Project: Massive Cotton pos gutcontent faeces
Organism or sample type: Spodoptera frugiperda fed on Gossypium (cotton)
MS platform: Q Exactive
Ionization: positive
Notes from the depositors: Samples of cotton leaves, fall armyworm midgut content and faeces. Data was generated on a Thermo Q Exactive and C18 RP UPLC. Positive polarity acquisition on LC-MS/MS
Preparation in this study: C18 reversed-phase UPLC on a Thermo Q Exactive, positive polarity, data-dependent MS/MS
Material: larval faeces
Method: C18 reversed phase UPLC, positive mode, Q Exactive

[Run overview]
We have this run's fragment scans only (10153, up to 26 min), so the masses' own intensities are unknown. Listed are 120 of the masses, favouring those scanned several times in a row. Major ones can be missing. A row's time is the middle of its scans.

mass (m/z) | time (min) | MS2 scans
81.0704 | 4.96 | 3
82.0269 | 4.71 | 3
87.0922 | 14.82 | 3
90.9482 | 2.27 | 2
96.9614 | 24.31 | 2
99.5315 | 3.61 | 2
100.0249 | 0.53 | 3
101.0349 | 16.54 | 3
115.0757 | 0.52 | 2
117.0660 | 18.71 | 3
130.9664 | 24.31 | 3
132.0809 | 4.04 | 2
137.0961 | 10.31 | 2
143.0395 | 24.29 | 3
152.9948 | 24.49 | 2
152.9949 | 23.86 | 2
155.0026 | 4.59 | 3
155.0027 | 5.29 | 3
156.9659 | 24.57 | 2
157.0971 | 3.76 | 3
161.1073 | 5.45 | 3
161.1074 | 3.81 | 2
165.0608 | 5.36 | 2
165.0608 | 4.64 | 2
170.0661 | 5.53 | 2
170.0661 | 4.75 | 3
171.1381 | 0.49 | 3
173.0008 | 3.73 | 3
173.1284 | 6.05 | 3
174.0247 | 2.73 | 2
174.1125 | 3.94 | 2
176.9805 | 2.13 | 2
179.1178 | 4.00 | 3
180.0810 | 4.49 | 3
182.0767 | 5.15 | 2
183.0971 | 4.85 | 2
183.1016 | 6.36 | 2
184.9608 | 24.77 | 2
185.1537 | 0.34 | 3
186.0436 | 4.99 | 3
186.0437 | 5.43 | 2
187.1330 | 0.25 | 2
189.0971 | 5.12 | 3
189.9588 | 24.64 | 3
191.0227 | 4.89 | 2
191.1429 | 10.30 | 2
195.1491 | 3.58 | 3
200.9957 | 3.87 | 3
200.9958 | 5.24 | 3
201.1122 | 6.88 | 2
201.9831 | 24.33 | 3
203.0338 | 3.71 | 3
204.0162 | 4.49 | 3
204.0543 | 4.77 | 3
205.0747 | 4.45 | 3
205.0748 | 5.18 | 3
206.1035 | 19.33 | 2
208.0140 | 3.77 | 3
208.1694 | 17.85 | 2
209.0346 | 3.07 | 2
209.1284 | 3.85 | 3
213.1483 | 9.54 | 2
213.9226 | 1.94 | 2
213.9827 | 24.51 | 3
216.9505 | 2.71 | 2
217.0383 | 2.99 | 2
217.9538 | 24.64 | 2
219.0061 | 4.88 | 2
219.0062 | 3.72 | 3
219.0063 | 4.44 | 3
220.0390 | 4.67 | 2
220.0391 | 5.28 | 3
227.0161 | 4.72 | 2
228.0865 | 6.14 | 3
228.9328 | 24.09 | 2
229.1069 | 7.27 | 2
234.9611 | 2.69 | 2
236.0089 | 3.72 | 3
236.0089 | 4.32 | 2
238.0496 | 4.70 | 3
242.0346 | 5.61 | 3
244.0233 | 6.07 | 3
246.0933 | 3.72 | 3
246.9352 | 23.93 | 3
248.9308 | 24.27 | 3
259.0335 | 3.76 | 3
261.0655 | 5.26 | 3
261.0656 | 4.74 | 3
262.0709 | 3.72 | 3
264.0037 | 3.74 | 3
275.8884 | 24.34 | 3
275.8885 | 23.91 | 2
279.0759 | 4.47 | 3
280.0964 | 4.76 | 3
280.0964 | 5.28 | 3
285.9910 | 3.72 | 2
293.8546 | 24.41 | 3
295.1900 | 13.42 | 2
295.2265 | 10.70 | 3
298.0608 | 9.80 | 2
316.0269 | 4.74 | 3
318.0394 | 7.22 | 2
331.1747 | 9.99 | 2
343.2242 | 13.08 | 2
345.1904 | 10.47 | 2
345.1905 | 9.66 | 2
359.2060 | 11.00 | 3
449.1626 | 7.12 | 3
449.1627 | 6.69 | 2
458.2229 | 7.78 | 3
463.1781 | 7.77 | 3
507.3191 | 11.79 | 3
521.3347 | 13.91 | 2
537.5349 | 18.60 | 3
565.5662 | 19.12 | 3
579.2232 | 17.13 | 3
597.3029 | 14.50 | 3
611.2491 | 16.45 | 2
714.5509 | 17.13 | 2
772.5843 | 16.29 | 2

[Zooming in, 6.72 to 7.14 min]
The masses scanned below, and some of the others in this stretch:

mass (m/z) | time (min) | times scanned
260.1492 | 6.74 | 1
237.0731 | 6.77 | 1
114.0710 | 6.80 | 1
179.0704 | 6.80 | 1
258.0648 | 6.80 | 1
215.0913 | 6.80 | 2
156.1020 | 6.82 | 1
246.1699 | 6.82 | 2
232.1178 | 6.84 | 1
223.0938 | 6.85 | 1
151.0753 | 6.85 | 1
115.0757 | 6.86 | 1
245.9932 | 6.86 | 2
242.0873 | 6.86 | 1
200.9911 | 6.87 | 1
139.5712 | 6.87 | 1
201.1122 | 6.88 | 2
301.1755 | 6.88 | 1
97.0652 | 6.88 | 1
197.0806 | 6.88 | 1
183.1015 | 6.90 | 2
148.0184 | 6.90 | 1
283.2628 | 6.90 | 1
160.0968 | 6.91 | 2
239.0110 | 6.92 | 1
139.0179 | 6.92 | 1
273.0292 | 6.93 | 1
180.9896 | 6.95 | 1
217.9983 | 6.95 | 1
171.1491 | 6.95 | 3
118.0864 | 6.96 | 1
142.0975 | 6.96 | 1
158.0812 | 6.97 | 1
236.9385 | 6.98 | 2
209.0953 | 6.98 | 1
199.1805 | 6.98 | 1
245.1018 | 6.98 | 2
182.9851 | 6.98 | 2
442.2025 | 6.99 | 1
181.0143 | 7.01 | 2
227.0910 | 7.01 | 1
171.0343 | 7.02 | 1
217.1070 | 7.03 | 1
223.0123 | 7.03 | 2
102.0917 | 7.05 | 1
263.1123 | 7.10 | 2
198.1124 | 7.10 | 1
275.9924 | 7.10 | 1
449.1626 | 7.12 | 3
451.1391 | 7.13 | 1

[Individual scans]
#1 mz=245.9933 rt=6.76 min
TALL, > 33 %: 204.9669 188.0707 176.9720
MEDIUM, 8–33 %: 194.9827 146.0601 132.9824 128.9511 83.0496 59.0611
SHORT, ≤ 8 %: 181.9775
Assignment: Likely inorganic or metal-containing ion. Confidence 0.80.

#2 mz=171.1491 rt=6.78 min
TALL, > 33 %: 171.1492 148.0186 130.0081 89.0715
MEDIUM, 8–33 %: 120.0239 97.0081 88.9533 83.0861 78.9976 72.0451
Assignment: The ion is C9H19N2O+.

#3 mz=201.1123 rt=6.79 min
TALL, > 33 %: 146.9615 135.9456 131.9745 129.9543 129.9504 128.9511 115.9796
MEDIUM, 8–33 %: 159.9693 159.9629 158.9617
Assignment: Best ion formula, uncertain: C10H17O4+. Much of the strong signal is not assigned to this ion.

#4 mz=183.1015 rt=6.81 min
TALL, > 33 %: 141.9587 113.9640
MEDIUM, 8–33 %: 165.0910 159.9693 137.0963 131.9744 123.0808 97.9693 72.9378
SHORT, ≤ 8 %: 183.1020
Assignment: Losses from the precursor: C2H4O2 to 123.0808. Best ion formula, uncertain: C10H15O3+. This spectrum alone may not be enough to confirm it. Much of the strong signal is not assigned to this ion.

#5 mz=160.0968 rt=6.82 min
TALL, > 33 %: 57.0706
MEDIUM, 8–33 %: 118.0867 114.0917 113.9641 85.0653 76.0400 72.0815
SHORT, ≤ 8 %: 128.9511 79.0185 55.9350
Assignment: C7H14NO3+; most likely C7H13NO3 as [M+H]+. No structure assigned. Confidence 0.92. Likely class: Carboxylic acids and derivatives.
Candidates for C7H13NO3 [M+H]+, with the chance of each:
Gly-C5:0, CCCCC(=O)NCC(=O)O, p=28%
Isovalerylglycine, CC(C)CC(=O)NCC(=O)O, p=15%
2-methylbutyrylglycine, CCC(C)C(=O)NCC(=O)O, p=5%
none of these, p=52%

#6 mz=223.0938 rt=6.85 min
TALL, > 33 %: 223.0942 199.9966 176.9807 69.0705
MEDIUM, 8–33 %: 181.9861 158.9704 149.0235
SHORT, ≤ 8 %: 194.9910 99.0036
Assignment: Best ion formula, uncertain: C10H16NaO4+. Much of the strong signal is not assigned to this ion.

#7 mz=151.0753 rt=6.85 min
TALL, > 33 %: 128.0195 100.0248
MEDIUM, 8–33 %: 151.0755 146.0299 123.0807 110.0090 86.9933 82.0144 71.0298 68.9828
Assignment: Losses from the precursor: CO to 123.0807. Best ion formula, uncertain: C9H11O2+. Much of the strong signal is not assigned to this ion.

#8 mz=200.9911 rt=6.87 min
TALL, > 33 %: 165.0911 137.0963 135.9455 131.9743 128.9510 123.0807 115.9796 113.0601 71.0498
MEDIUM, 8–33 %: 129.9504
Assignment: Likely inorganic or metal-containing ion. This scan alone may not settle the call. Confidence 0.78.

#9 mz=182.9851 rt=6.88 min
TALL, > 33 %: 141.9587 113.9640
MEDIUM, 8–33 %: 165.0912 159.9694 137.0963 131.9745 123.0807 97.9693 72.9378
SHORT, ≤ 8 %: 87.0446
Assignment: Likely inorganic or metal-containing ion. This scan alone may not settle the call. Confidence 0.78.

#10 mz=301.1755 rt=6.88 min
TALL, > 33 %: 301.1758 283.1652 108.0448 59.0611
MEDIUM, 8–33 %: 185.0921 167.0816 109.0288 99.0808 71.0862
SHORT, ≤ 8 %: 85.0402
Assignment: Best ion formula, uncertain: C14H25N2O5+. Confidence 0.71.
Candidates for C14H24N2O5 [M+H]+, with the chance of each:
CC(C)(CN1CCCN(CC(C)(C)C(=O)O)C1=O)C(=O)O, p=17%
none of these, p=83%

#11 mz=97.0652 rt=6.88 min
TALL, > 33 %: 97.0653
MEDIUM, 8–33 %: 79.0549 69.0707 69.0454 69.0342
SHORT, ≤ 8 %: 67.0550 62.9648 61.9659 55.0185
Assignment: Losses from the precursor: H2O to 79.0549, CO to 69.0707, C2H4 to 69.0342, C3H6 to 55.0185. C6H9O+; most likely C6H8O as [M+H]+. No structure assigned. Confidence 0.82.
Candidates for C6H8O [M+H]+, with the chance of each:
2-cyclohexen-1-one, O=C1C=CCCC1, p=16%
3-methyl-2-cyclopenten-1-one, CC1=CC(=O)CC1, p=11%
CC1=CCCC1=O, p=6%
none of these, p=67%

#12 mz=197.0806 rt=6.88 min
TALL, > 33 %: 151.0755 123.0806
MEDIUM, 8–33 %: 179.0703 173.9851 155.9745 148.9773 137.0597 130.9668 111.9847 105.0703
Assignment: The ion is C10H13O4+. Confidence 1.00.

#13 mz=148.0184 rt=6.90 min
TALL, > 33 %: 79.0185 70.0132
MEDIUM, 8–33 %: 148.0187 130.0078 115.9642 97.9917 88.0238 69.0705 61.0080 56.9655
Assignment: No formula scored well. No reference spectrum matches.

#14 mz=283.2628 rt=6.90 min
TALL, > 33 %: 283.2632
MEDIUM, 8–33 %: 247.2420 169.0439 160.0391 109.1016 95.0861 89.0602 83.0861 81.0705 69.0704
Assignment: Losses from the precursor: 2 H2O to 247.2420. C18H35O2+; most likely C18H34O2 as [M+H]+. No structure assigned. Confidence 0.87.

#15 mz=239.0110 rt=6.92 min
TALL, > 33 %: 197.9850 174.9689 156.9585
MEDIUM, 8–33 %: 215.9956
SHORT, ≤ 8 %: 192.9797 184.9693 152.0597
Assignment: Likely inorganic or metal-containing ion. Confidence 0.80.

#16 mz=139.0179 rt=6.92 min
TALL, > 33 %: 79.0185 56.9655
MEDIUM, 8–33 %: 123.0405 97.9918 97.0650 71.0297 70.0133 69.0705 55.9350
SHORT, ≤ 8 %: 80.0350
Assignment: Likely inorganic or metal-containing ion. This scan alone may not settle the call. Confidence 0.78.

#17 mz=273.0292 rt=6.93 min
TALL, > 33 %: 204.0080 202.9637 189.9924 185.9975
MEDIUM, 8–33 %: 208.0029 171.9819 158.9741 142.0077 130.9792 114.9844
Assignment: Likely iron adduct ion: FeC9H15NO5+. Confidence 0.93.

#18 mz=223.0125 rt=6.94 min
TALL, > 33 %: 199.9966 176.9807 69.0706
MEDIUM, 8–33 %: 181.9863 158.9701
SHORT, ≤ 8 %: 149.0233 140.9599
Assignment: Likely metal adduct ion. Confidence 0.66.

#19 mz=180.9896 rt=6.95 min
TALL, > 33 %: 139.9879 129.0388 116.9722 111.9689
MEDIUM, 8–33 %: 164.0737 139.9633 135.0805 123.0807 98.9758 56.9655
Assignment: Likely inorganic or metal-containing ion. This scan alone may not settle the call. Confidence 0.78.

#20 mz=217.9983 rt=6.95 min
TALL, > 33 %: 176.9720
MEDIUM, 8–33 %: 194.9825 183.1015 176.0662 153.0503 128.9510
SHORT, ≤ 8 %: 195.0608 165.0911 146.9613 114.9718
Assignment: Likely inorganic or metal-containing ion. Confidence 0.80.

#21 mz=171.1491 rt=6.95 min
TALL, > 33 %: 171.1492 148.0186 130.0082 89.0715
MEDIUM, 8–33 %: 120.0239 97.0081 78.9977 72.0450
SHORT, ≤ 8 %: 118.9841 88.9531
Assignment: Tentatively 3-Cyclohexyl-1,1-dimethylurea, CN(C)C(=O)NC1CCCCC1 (C9H18N2O, [M+H]+).

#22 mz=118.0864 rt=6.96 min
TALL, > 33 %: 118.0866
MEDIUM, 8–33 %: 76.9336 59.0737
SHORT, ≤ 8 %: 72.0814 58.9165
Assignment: Losses from the precursor: CH2O2 to 72.0814. The ion is C5H12NO2+.

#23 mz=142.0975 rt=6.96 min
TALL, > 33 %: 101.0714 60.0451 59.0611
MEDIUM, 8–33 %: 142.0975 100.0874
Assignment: The ion is C6H12N3O+. Confidence 0.98. Likely class: Carboxylic acids and derivatives.

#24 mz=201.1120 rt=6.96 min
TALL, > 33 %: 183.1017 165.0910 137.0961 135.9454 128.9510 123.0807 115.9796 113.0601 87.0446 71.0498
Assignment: Losses from the precursor: H2O to 183.1017, 2 H2O to 165.0910, CH2O2 + H2O to 137.0961. The ion is C10H17O4+. Confidence 0.99.

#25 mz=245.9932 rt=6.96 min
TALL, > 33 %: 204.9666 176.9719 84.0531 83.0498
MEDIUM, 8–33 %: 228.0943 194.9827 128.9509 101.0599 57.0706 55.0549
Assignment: Likely inorganic or metal-containing ion. This scan alone may not settle the call. Confidence 0.78.

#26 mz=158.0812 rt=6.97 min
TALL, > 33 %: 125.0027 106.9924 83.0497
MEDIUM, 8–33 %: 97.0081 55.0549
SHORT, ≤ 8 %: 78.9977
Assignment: Losses from the precursor: C2H5NO2 to 83.0497. Best ion formula, uncertain: C7H12NO3+. Another ion of the same compound would help confirm this. Much of the strong signal is not assigned to this ion.

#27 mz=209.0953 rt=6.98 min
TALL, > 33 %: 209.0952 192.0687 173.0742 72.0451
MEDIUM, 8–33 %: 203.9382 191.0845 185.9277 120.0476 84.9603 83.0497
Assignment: Losses from the precursor: NH3 to 192.0687, H2O to 191.0845, 2 H2O to 173.0742. Best ion formula, uncertain: C7H17N2O3S+. Another ion of the same compound would help confirm this. Confidence 0.59.

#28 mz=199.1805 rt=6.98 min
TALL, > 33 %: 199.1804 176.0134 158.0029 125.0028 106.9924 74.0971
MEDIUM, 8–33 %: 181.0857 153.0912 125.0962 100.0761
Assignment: Best ion formula, uncertain: C11H23N2O+. Much of the strong signal is not assigned to this ion.

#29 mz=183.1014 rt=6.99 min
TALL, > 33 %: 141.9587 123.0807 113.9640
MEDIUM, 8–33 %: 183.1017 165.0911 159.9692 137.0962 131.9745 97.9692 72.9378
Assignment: Losses from the precursor: H2O to 165.0911, CH2O2 to 137.0962, C2H4O2 to 123.0807. The ion is C10H15O3+. Another ion of the same compound would help confirm this. Much of the strong signal is not assigned to this ion.

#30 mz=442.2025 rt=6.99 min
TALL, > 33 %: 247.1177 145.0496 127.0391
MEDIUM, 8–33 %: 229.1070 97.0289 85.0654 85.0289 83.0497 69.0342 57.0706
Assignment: Fragments with one fitting formula: 127.0391 C6H7O3+, 97.0289 C5H5O2+, 85.0654 C5H9O+, 85.0289 C4H5O2+, 57.0706 C4H9+. No formula scored well. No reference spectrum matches.

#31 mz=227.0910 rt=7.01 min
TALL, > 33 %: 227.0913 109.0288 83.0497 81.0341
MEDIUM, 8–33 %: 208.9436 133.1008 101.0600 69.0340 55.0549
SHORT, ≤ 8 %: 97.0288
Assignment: The ion is C11H15O5+. Confidence 1.00.

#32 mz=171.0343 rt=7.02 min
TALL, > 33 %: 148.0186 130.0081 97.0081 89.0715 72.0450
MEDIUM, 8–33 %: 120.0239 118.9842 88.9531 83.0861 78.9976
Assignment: No formula scored well. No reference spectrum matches.

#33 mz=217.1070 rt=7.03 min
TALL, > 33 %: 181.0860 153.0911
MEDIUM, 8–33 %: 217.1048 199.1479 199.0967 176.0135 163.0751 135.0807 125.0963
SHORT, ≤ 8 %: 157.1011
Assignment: Losses from the precursor: H2O to 199.0967, 2 H2O to 181.0860, 3 H2O to 163.0751, CH2O2 + H2O to 153.0911. C10H17O5+; most likely C10H16O5 as [M+H]+. No structure assigned. Confidence 0.89.

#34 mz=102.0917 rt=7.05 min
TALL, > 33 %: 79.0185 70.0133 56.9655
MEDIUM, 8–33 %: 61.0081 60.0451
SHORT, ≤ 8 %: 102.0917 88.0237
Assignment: Losses from the precursor: C3H6 to 60.0451. Best ion formula, uncertain: C5H12NO+. May be an in-source fragment. Much of the strong signal is not assigned to this ion.

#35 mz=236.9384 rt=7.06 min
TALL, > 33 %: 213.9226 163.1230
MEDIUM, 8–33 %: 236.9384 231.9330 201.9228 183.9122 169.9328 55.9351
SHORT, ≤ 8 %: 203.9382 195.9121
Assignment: Likely inorganic or metal-containing ion. Confidence 0.80.

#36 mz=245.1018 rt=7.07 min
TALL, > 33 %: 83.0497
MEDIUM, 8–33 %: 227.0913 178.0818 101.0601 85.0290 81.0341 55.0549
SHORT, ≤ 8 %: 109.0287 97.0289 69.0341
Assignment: Level 3: related to the [M+H]+ ion of 2-methyl-3-[(2S,3R,4S,5S,6R)-3,4,5-trihydroxy-6-(hydroxymethyl)oxan-2-yl]oxypyran-4-one, Cc1occc(=O)c1OC1OC(CO)C(O)C(O)C1O, with -CO2 (-43.9898 Da). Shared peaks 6, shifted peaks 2. Formula C11H16O6, [M+H]+. The link is tentative.

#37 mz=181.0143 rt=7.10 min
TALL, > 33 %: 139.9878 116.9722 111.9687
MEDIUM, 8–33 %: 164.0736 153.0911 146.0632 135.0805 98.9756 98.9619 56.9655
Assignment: Likely inorganic or metal-containing ion. This scan alone may not settle the call. Confidence 0.78.

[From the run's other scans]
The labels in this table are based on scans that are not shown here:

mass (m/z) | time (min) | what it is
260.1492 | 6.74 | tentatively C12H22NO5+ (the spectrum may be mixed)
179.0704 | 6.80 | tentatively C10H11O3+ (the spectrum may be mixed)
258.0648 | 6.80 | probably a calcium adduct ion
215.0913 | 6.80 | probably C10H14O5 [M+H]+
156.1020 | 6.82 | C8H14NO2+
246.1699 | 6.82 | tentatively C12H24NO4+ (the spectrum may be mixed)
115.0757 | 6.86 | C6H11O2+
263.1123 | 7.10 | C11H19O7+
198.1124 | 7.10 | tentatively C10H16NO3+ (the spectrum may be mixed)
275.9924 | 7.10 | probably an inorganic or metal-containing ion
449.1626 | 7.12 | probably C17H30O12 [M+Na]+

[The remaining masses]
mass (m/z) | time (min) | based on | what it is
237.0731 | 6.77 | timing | probably [M+Na]+ of the molecule that gives 215.0913 (C10H14O5)
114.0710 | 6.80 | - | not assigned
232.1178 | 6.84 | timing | probably [M+NH4]+ of the molecule that gives 215.0913 (C10H14O5)
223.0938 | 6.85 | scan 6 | tentatively C10H16NaO4+ (the spectrum may be mixed)
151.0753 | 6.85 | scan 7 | tentatively C9H11O2+ (the spectrum may be mixed)
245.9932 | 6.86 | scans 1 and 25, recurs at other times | probably an inorganic or metal-containing ion (perhaps background, or a peak's tail)
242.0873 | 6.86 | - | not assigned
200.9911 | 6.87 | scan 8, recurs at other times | probably an inorganic or metal-containing ion (perhaps background, or a peak's tail)
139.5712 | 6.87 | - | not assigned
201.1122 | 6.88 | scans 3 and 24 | tentatively C10H17O4+ (the spectrum may be mixed)
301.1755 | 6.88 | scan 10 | tentatively C14H25N2O5+
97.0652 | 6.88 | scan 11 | probably C6H8O [M+H]+
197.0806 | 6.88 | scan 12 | C10H13O4+
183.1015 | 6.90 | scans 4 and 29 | tentatively C10H15O3+ (the spectrum may be mixed)
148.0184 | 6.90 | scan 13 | not assigned
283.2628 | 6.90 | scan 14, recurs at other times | probably C18H34O2 [M+H]+ (perhaps background, or a peak's tail)
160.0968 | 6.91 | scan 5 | probably C7H13NO3 [M+H]+
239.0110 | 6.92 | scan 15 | probably an inorganic or metal-containing ion
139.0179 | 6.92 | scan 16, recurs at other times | probably an inorganic or metal-containing ion (perhaps background, or a peak's tail)
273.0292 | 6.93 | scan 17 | probably an iron adduct ion
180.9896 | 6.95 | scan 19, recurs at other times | probably an inorganic or metal-containing ion (perhaps background, or a peak's tail)
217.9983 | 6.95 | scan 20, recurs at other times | probably an inorganic or metal-containing ion (perhaps background, or a peak's tail)
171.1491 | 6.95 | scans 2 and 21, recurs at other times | tentatively 3-Cyclohexyl-1,1-dimethylurea, C9H18N2O [M+H]+ (perhaps background, or a peak's tail)
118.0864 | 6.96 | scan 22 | probably C5H12NO2+
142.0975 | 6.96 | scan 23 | C6H12N3O+
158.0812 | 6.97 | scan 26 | tentatively C7H12NO3+ (the spectrum may be mixed)
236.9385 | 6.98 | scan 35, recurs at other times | probably an inorganic or metal-containing ion (perhaps background, or a peak's tail)
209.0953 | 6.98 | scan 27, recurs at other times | tentatively C7H17N2O3S+ (perhaps background, or a peak's tail)
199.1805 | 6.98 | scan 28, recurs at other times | tentatively C11H23N2O+ (the spectrum may be mixed) (perhaps background, or a peak's tail)
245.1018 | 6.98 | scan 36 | probably C11H16O6 [M+H]+
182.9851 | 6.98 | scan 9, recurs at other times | probably an inorganic or metal-containing ion (perhaps background, or a peak's tail)
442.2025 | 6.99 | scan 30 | not assigned
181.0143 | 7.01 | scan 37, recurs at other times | probably an inorganic or metal-containing ion (perhaps background, or a peak's tail)
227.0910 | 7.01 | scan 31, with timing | probably [M+H-H2O]+ of the molecule that gives 245.1018 (C11H16O6)
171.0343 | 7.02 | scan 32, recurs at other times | not assigned (perhaps background, or a peak's tail)
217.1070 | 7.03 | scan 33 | probably C10H16O5 [M+H]+
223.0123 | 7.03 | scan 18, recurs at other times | probably a metal adduct ion (perhaps background, or a peak's tail)
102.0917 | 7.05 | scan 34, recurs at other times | tentatively C5H12NO+ (the spectrum may be mixed) (perhaps background, or a peak's tail)
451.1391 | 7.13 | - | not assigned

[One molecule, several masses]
- At 6.80 min, 3 masses probably come from one molecule, C10H14O5: 215.0913 [M+H]+, 237.0731 [M+Na]+ and 232.1178 [M+NH4]+.
- At 6.98 min, 2 masses probably come from one molecule, C11H16O6: 245.1018 [M+H]+ and 227.0910 [M+H-H2O]+.